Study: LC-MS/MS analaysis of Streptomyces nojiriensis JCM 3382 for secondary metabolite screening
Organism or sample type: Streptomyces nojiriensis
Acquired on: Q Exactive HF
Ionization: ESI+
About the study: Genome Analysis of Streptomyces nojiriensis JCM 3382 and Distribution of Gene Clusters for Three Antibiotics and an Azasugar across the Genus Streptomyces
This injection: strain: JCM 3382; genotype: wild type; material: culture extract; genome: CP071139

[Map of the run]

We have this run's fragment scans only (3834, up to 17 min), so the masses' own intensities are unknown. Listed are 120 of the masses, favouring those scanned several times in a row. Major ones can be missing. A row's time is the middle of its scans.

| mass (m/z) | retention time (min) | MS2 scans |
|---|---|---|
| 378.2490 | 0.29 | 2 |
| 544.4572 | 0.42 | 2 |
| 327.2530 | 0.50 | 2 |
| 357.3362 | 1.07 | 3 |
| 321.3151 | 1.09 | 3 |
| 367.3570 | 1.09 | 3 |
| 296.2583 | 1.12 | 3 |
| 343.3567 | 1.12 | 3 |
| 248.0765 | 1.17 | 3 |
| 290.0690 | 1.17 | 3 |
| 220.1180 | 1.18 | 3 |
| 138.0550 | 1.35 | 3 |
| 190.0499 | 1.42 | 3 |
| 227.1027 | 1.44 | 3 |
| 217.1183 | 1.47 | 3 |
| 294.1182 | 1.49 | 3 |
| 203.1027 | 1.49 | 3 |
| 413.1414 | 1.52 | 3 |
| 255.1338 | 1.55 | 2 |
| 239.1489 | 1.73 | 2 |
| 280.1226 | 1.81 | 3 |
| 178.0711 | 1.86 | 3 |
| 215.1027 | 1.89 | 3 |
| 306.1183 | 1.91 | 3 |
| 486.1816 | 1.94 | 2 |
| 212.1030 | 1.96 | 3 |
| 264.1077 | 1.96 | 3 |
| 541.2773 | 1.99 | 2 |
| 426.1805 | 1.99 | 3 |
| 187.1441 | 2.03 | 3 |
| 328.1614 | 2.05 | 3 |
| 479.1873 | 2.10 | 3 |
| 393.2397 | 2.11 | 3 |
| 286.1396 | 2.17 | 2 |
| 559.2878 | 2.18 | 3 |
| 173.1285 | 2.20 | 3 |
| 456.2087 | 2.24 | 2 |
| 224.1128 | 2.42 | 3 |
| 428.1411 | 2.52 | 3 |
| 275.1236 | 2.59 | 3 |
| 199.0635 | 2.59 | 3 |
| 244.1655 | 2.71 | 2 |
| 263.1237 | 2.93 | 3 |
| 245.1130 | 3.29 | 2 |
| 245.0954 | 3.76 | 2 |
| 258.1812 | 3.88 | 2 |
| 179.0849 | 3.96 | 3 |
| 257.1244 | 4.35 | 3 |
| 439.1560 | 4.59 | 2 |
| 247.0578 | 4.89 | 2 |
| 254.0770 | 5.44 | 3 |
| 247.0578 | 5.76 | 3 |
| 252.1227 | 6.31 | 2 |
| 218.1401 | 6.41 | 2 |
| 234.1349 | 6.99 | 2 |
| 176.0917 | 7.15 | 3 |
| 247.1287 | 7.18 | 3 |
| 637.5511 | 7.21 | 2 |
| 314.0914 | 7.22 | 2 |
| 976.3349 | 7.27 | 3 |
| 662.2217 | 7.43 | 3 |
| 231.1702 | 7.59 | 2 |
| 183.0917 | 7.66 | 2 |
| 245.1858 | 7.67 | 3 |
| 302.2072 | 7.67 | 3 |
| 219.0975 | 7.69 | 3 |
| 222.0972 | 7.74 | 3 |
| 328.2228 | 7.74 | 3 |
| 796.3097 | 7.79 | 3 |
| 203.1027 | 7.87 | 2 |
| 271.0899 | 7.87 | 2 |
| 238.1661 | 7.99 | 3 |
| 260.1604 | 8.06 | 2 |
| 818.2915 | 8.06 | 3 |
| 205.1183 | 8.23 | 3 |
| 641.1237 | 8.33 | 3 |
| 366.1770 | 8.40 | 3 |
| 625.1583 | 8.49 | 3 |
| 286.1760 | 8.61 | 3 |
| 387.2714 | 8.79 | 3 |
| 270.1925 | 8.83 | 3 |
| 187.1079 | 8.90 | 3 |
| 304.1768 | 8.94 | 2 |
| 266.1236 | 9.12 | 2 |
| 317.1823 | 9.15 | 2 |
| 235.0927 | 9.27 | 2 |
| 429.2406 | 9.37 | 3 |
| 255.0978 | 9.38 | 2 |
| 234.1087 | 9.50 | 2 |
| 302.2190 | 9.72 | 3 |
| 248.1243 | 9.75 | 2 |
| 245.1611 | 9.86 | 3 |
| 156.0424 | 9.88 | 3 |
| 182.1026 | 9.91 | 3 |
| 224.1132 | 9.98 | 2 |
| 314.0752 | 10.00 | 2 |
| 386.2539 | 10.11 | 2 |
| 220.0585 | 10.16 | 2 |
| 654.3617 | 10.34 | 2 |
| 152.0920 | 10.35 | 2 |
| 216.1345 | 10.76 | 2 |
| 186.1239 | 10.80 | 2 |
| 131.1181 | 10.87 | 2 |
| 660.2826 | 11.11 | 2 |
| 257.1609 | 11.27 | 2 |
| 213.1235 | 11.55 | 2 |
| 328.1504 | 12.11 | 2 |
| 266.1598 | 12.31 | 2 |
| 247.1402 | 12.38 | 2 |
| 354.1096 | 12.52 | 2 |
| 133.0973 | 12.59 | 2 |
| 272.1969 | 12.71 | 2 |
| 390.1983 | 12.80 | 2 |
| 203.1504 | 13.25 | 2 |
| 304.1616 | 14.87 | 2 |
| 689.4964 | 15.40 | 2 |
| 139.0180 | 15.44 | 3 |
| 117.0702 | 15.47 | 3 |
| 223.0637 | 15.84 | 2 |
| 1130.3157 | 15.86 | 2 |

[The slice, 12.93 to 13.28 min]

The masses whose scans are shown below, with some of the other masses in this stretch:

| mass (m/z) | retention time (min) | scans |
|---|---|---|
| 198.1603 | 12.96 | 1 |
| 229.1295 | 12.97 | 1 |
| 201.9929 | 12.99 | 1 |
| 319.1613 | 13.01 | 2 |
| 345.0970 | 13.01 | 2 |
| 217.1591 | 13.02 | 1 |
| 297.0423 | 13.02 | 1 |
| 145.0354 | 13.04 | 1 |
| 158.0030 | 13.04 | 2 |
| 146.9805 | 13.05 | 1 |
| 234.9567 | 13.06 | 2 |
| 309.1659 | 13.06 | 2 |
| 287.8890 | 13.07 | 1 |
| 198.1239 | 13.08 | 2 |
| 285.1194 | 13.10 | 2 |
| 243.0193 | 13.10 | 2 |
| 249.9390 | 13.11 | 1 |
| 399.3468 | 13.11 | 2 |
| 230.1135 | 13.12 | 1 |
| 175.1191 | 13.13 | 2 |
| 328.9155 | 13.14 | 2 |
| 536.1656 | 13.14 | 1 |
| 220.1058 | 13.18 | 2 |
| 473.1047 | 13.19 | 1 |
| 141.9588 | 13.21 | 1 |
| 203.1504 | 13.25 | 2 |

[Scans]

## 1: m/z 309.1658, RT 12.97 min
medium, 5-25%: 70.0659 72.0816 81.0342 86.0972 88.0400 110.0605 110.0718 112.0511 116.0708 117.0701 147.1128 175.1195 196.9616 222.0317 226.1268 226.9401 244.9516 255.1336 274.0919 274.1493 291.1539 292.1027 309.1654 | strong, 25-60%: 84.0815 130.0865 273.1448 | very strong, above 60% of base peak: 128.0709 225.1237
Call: [M+H]+ of C12H24N2O7. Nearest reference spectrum fructosyl-lysine, NC(CCCCNCC(=O)C(O)C(O)C(O)CO)C(=O)O; the fit is partial, so an isomer is as likely. Compound class: Organic acids and derivatives > Carboxylic acids and derivatives.
Peaks: 81.0342 C5H5O+; 84.0815 C5H10N+; 86.0972 C5H12N+; 110.0605 C6H8NO+; 128.0709 C6H10NO2+; 130.0865 C6H12NO2+; 147.1128 C6H15N2O2+; 225.1237 C11H17N2O3+; 273.1448 C12H21N2O5+ loss of 2 H2O; 309.1654 C12H25N2O7+ precursor

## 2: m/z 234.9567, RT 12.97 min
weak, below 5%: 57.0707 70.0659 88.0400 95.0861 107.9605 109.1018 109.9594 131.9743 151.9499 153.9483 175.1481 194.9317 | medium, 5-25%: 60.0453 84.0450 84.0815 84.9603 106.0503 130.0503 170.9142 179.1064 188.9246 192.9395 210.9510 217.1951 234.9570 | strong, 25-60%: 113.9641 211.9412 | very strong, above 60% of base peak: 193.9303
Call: Formula: undetermined. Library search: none.

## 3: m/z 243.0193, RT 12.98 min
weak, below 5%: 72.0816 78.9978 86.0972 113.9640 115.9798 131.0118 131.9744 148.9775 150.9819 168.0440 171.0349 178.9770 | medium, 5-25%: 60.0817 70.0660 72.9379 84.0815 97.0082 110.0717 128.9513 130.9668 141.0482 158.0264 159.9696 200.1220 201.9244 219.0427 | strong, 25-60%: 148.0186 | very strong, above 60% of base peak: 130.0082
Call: Formula: undetermined. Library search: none.

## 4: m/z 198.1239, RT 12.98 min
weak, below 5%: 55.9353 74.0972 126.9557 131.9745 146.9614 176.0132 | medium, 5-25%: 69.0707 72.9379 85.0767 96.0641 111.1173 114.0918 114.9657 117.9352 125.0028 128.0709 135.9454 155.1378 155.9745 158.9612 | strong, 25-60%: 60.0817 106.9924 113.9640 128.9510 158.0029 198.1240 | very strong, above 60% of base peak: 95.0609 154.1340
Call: Best ion formula, uncertain: C9H16N3O2+.
Peaks: 60.0817 C3H10N+; 69.0707 C5H9+; 85.0767 C4H9N2+; 95.0609 C5H7N2+; 111.1173 C8H15+ loss of CHN3O2; 114.0918 C6H12NO+ loss of C3H4N2O; 128.0709 C6H10NO2+ loss of C3H6N2; 154.1340 C8H16N3+ loss of CO2; 198.1240 C9H16N3O2+ precursor
Structure candidates for C9H15N3O2 [M+H]+, most likely first: Hercynine, C[N+](C)(C)C(Cc1cnc[nH]1)C(=O)[O-] (26%); other (74%)

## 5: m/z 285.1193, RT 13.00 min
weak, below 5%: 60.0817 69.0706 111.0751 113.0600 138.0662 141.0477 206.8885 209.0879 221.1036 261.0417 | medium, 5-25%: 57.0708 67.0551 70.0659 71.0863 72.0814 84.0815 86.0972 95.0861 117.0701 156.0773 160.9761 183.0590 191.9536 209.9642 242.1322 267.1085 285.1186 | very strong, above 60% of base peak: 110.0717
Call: Best ion formula, uncertain: C11H17N4O5+. Class: Carboxylic acids and derivatives.
Peaks: 57.0708 C4H9+; 60.0817 C3H10N+; 67.0551 C5H7+; 69.0706 C5H9+; 70.0659 C4H8N+; 71.0863 C5H11+; 72.0814 C4H10N+; 84.0815 C5H10N+; 86.0972 C5H12N+; 95.0861 C7H11+; 110.0717 C5H8N3+; 113.0600 C6H9O2+; 117.0701 C9H9+; 138.0662 C6H8N3O+; 156.0773 C6H10N3O2+; 209.0879 C5H13N4O5+ loss of C6H4; 221.1036 C10H13N4O2+ loss of CH2O2 + H2O; 285.1186 C11H17N4O5+ precursor
Structure candidates for C11H16N4O5 [M+H]+, most likely first: Histidylglutamic acid, NC(Cc1c[nH]cn1)C(=O)NC(CCC(=O)O)C(=O)O (21%); NC(CCC(=O)NC(Cc1ncc[nH]1)C(=O)O)C(=O)O (in silico) (5%); gamma-Glu-His, NC(CCC(=O)NC(Cc1cnc[nH]1)C(=O)O)C(=O)O (4%); other (70%)

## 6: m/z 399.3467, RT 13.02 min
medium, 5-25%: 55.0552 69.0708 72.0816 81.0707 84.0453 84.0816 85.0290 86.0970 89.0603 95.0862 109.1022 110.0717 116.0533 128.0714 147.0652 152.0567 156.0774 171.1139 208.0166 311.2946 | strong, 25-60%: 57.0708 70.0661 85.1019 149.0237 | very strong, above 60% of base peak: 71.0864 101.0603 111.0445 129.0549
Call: Low-mass fragments fit 156.0774 C6H10N3O2+, 147.0652 C6H11O4+, 129.0549 C6H9O3+, 128.0714 C6H10NO2+, 111.0445 C6H7O2+, 110.0717 C5H8N3+, 101.0603 C5H9O2+, 95.0862 C7H11+, 89.0603 C4H9O2+, 86.0970 C5H12N+, 85.0290 C4H5O2+. Formula: undetermined. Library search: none.

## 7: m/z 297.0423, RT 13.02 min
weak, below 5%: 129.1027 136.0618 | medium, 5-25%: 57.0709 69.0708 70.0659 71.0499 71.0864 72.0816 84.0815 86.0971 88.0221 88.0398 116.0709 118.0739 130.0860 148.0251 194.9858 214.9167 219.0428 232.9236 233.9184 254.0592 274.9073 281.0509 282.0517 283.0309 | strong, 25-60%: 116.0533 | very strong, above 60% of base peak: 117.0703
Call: Low-mass fragments fit 117.0703 C9H9+, 88.0398 C3H6NO2+, 86.0971 C5H12N+. Formula: undetermined. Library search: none.

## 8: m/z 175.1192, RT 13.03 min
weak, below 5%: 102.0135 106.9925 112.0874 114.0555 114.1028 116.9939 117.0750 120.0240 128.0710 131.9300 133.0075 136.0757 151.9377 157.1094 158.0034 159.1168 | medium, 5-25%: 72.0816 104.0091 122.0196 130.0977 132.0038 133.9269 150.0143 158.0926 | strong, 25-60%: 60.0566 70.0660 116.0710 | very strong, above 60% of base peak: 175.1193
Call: Ion C6H15N4O2+, likely [M+H]+ of C6H14N4O2; structure open.
Peaks: 70.0660 C4H8N+; 72.0816 C4H10N+; 112.0874 C5H10N3+ loss of CH5NO2; 114.0555 C5H8NO2+ loss of CH7N3; 116.0710 C5H10NO2+ loss of CH5N3; 130.0977 C5H12N3O+ loss of CH3NO; 157.1094 C6H13N4O+ loss of H2O; 158.0926 C6H12N3O2+ loss of NH3; 175.1193 C6H15N4O2+ precursor
Structure candidates for C6H14N4O2 [M+H]+, most likely first: Arginine, NC(N)=NCCCC(N)C(=O)O (33%); other (67%)

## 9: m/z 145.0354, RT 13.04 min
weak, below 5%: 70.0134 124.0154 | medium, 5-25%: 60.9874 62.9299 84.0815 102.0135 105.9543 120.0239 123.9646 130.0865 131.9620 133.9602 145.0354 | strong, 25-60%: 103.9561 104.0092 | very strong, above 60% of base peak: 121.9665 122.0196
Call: Formula: undetermined. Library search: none.

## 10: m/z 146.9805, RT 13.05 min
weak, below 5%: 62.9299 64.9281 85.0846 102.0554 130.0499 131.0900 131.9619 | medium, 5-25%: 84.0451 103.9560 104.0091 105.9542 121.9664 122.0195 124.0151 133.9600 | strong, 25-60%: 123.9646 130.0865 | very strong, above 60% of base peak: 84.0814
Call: Formula: undetermined. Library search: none.

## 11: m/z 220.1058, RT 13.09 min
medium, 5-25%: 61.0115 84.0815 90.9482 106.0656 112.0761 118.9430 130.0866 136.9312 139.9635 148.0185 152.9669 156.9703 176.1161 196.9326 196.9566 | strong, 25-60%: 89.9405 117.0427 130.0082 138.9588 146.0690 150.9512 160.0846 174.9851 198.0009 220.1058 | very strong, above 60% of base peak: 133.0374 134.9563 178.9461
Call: The ion is C9H15N3NaO2+. This ion alone may not settle the call.

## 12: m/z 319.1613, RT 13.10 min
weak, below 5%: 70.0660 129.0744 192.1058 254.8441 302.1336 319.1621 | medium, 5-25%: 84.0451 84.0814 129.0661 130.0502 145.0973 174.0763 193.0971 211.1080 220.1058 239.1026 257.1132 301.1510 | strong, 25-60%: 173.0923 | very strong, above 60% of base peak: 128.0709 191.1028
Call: Ion C12H23N4O6+, likely [M+H]+ of C12H22N4O6; structure open. Class: Carboxylic acids and derivatives.
Peaks: 84.0451 C4H6NO+; 84.0814 C5H10N+; 128.0709 C6H10NO2+; 129.0661 C5H9N2O2+; 130.0502 C5H8NO3+; 145.0973 C6H13N2O2+; 173.0923 C7H13N2O3+; 174.0763 C7H12NO4+; 191.1028 C7H15N2O4+; 193.0971 C10H13N2O2+; 211.1080 C10H15N2O3+; 239.1026 C11H15N2O4+; 257.1132 C11H17N2O5+ loss of CH6N2O; 301.1510 C12H21N4O5+ loss of H2O; 319.1621 C12H23N4O6+ precursor
Structure candidates for C12H22N4O6 [M+H]+, most likely first: NC(=O)C(N)CCC(=O)NC(CCCC(N)C(=O)O)C(=O)O (56%); glutamyl-meso-diaminopimelic acid, NC(=O)CCC(N)C(=O)NC(CCCC(N)C(=O)O)C(=O)O (7%); other (37%)

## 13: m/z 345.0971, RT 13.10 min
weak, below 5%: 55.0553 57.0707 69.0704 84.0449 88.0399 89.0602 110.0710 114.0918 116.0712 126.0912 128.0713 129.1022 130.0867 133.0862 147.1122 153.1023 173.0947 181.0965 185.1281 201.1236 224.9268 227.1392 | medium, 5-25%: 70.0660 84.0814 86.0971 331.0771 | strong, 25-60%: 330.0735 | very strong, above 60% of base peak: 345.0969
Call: Low-mass fragments fit 130.0867 C6H12NO2+, 129.1022 C6H13N2O+, 89.0602 C4H9O2+, 88.0399 C3H6NO2+, 86.0971 C5H12N+, 84.0814 C5H10N+, 84.0449 C4H6NO+. Formula: undetermined. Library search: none.

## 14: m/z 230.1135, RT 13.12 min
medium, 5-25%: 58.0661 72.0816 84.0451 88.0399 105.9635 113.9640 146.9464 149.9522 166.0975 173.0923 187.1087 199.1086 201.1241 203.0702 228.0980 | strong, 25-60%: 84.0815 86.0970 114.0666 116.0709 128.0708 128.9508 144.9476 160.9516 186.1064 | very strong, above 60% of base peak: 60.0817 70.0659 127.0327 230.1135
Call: Best ion formula, uncertain: C9H16N3O4+. The call may need more than this one scan.
Peaks: 58.0661 C3H8N+; 60.0817 C3H10N+; 70.0659 C4H8N+; 72.0816 C4H10N+; 84.0451 C4H6NO+; 84.0815 C5H10N+; 86.0970 C5H12N+; 88.0399 C3H6NO2+; 114.0666 C4H8N3O+; 116.0709 C5H10NO2+; 128.0708 C6H10NO2+; 166.0975 C8H12N3O+ loss of CH2O2 + H2O; 173.0923 C7H13N2O3+ loss of C2H3NO; 230.1135 C9H16N3O4+ precursor
Structure candidates for C9H15N3O4 [M+H]+, most likely first: asparagylproline, NC(=O)CC(N)C(=O)N1CCCC1C(=O)O (39%); other (61%)

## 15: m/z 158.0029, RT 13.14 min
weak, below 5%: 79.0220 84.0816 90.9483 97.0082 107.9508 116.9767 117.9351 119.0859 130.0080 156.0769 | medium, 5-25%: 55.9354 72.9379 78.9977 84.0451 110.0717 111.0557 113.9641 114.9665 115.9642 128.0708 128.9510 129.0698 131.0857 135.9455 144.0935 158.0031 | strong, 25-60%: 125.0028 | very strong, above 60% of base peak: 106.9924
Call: Formula: undetermined. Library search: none.

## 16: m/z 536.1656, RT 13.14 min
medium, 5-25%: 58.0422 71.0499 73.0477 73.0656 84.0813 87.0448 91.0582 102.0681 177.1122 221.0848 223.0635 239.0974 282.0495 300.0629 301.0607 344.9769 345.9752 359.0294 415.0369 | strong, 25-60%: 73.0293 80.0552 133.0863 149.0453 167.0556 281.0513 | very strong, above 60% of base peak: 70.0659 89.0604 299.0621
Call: Low-mass fragments fit 133.0863 C6H13O3+, 89.0604 C4H9O2+, 87.0448 C4H7O2+, 84.0813 C5H10N+. Formula: undetermined. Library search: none.

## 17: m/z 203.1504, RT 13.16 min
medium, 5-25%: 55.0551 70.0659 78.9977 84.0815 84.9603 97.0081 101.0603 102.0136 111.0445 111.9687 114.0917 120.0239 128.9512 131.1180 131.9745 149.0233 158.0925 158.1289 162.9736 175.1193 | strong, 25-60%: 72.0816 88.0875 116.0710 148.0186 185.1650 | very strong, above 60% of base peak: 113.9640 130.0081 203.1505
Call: Ion C8H19N4O2+, likely [M+H]+ of C8H18N4O2; structure open. Much of the strong signal is not assigned to this ion.

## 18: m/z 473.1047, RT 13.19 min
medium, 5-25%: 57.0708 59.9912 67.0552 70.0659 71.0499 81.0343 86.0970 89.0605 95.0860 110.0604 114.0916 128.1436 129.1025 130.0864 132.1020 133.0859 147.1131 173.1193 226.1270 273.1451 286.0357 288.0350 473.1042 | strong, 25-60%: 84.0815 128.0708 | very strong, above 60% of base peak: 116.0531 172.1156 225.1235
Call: Low-mass fragments fit 147.1131 C6H15N2O2+, 133.0859 C6H13O3+, 132.1020 C6H14NO2+, 130.0864 C6H12NO2+, 129.1025 C6H13N2O+, 128.1436 C8H18N+, 128.0708 C6H10NO2+, 114.0916 C6H12NO+, 110.0604 C6H8NO+, 95.0860 C7H11+, 86.0970 C5H12N+. Tentative formulas, best first: C19H25N2O8S2+, score 0.24. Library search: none.

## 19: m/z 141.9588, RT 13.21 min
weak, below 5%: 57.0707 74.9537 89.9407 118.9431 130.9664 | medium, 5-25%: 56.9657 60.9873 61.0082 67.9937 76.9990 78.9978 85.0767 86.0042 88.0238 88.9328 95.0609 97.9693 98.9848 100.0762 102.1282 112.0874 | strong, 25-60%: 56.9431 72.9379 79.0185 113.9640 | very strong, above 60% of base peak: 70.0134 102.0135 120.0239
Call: Precursor loses CO to 113.9640, CO2 to 97.9693. Formula: undetermined. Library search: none.

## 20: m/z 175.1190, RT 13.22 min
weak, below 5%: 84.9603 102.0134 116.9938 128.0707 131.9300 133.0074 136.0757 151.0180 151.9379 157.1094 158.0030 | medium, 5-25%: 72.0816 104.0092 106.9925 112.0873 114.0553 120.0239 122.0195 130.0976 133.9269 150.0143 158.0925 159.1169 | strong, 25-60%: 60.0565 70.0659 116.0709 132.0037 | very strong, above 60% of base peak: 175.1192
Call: Ion C6H15N4O2+, likely [M+H]+ of C6H14N4O2; structure open.
Peaks: 70.0659 C4H8N+; 72.0816 C4H10N+; 112.0873 C5H10N3+ loss of CH5NO2; 114.0553 C5H8NO2+ loss of CH7N3; 116.0709 C5H10NO2+ loss of CH5N3; 130.0976 C5H12N3O+ loss of CH3NO; 157.1094 C6H13N4O+ loss of H2O; 158.0925 C6H12N3O2+ loss of NH3; 175.1192 C6H15N4O2+ precursor
Structure candidates for C6H14N4O2 [M+H]+, most likely first: Arginine, NC(N)=NCCCC(N)C(=O)O (33%); other (67%)

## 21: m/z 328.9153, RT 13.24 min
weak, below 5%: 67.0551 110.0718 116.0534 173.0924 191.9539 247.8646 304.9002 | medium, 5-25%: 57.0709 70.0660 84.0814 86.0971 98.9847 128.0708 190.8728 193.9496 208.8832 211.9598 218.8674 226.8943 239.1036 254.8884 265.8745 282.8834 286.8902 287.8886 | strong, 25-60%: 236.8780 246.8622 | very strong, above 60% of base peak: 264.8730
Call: Low-mass fragments fit 128.0708 C6H10NO2+, 86.0971 C5H12N+, 84.0814 C5H10N+. Formula: undetermined. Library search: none.

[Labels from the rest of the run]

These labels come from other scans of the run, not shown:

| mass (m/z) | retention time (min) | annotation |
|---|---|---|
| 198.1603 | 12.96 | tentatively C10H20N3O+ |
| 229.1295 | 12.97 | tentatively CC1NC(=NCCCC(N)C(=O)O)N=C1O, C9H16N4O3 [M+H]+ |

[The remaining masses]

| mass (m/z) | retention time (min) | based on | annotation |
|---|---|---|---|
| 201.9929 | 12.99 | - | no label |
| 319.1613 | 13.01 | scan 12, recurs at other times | probably C12H22N4O6 [M+H]+ (perhaps background, or a peak's tail) |
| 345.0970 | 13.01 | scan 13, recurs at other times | no label (perhaps background, or a peak's tail) |
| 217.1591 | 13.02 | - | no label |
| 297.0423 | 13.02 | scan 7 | no label |
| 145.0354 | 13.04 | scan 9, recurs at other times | no label (perhaps background, or a peak's tail) |
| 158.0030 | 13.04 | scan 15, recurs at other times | no label (perhaps background, or a peak's tail) |
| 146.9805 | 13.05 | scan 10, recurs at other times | no label (perhaps background, or a peak's tail) |
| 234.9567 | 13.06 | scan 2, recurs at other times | no label (perhaps background, or a peak's tail) |
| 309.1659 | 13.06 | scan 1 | tentatively fructosyl-lysine or an isomer, C12H24N2O7 [M+H]+ |
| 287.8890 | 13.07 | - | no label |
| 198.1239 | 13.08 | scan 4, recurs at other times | tentatively C9H16N3O2+ (perhaps background, or a peak's tail) |
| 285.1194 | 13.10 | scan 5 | tentatively C11H17N4O5+ |
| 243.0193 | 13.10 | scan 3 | no label |
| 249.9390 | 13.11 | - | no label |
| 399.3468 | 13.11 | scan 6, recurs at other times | no label (perhaps background, or a peak's tail) |
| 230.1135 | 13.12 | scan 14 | tentatively C9H16N3O4+ |
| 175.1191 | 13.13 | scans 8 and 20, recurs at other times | probably C6H14N4O2 [M+H]+ (perhaps background, or a peak's tail) |
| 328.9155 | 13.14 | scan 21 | no label |
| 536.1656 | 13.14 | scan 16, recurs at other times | no label (perhaps background, or a peak's tail) |
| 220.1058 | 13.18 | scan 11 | probably C9H15N3NaO2+ |
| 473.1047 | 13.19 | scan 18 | no label |
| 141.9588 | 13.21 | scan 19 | no label |
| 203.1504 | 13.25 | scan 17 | probably C8H18N4O2 [M+H]+ (the spectrum may be mixed) |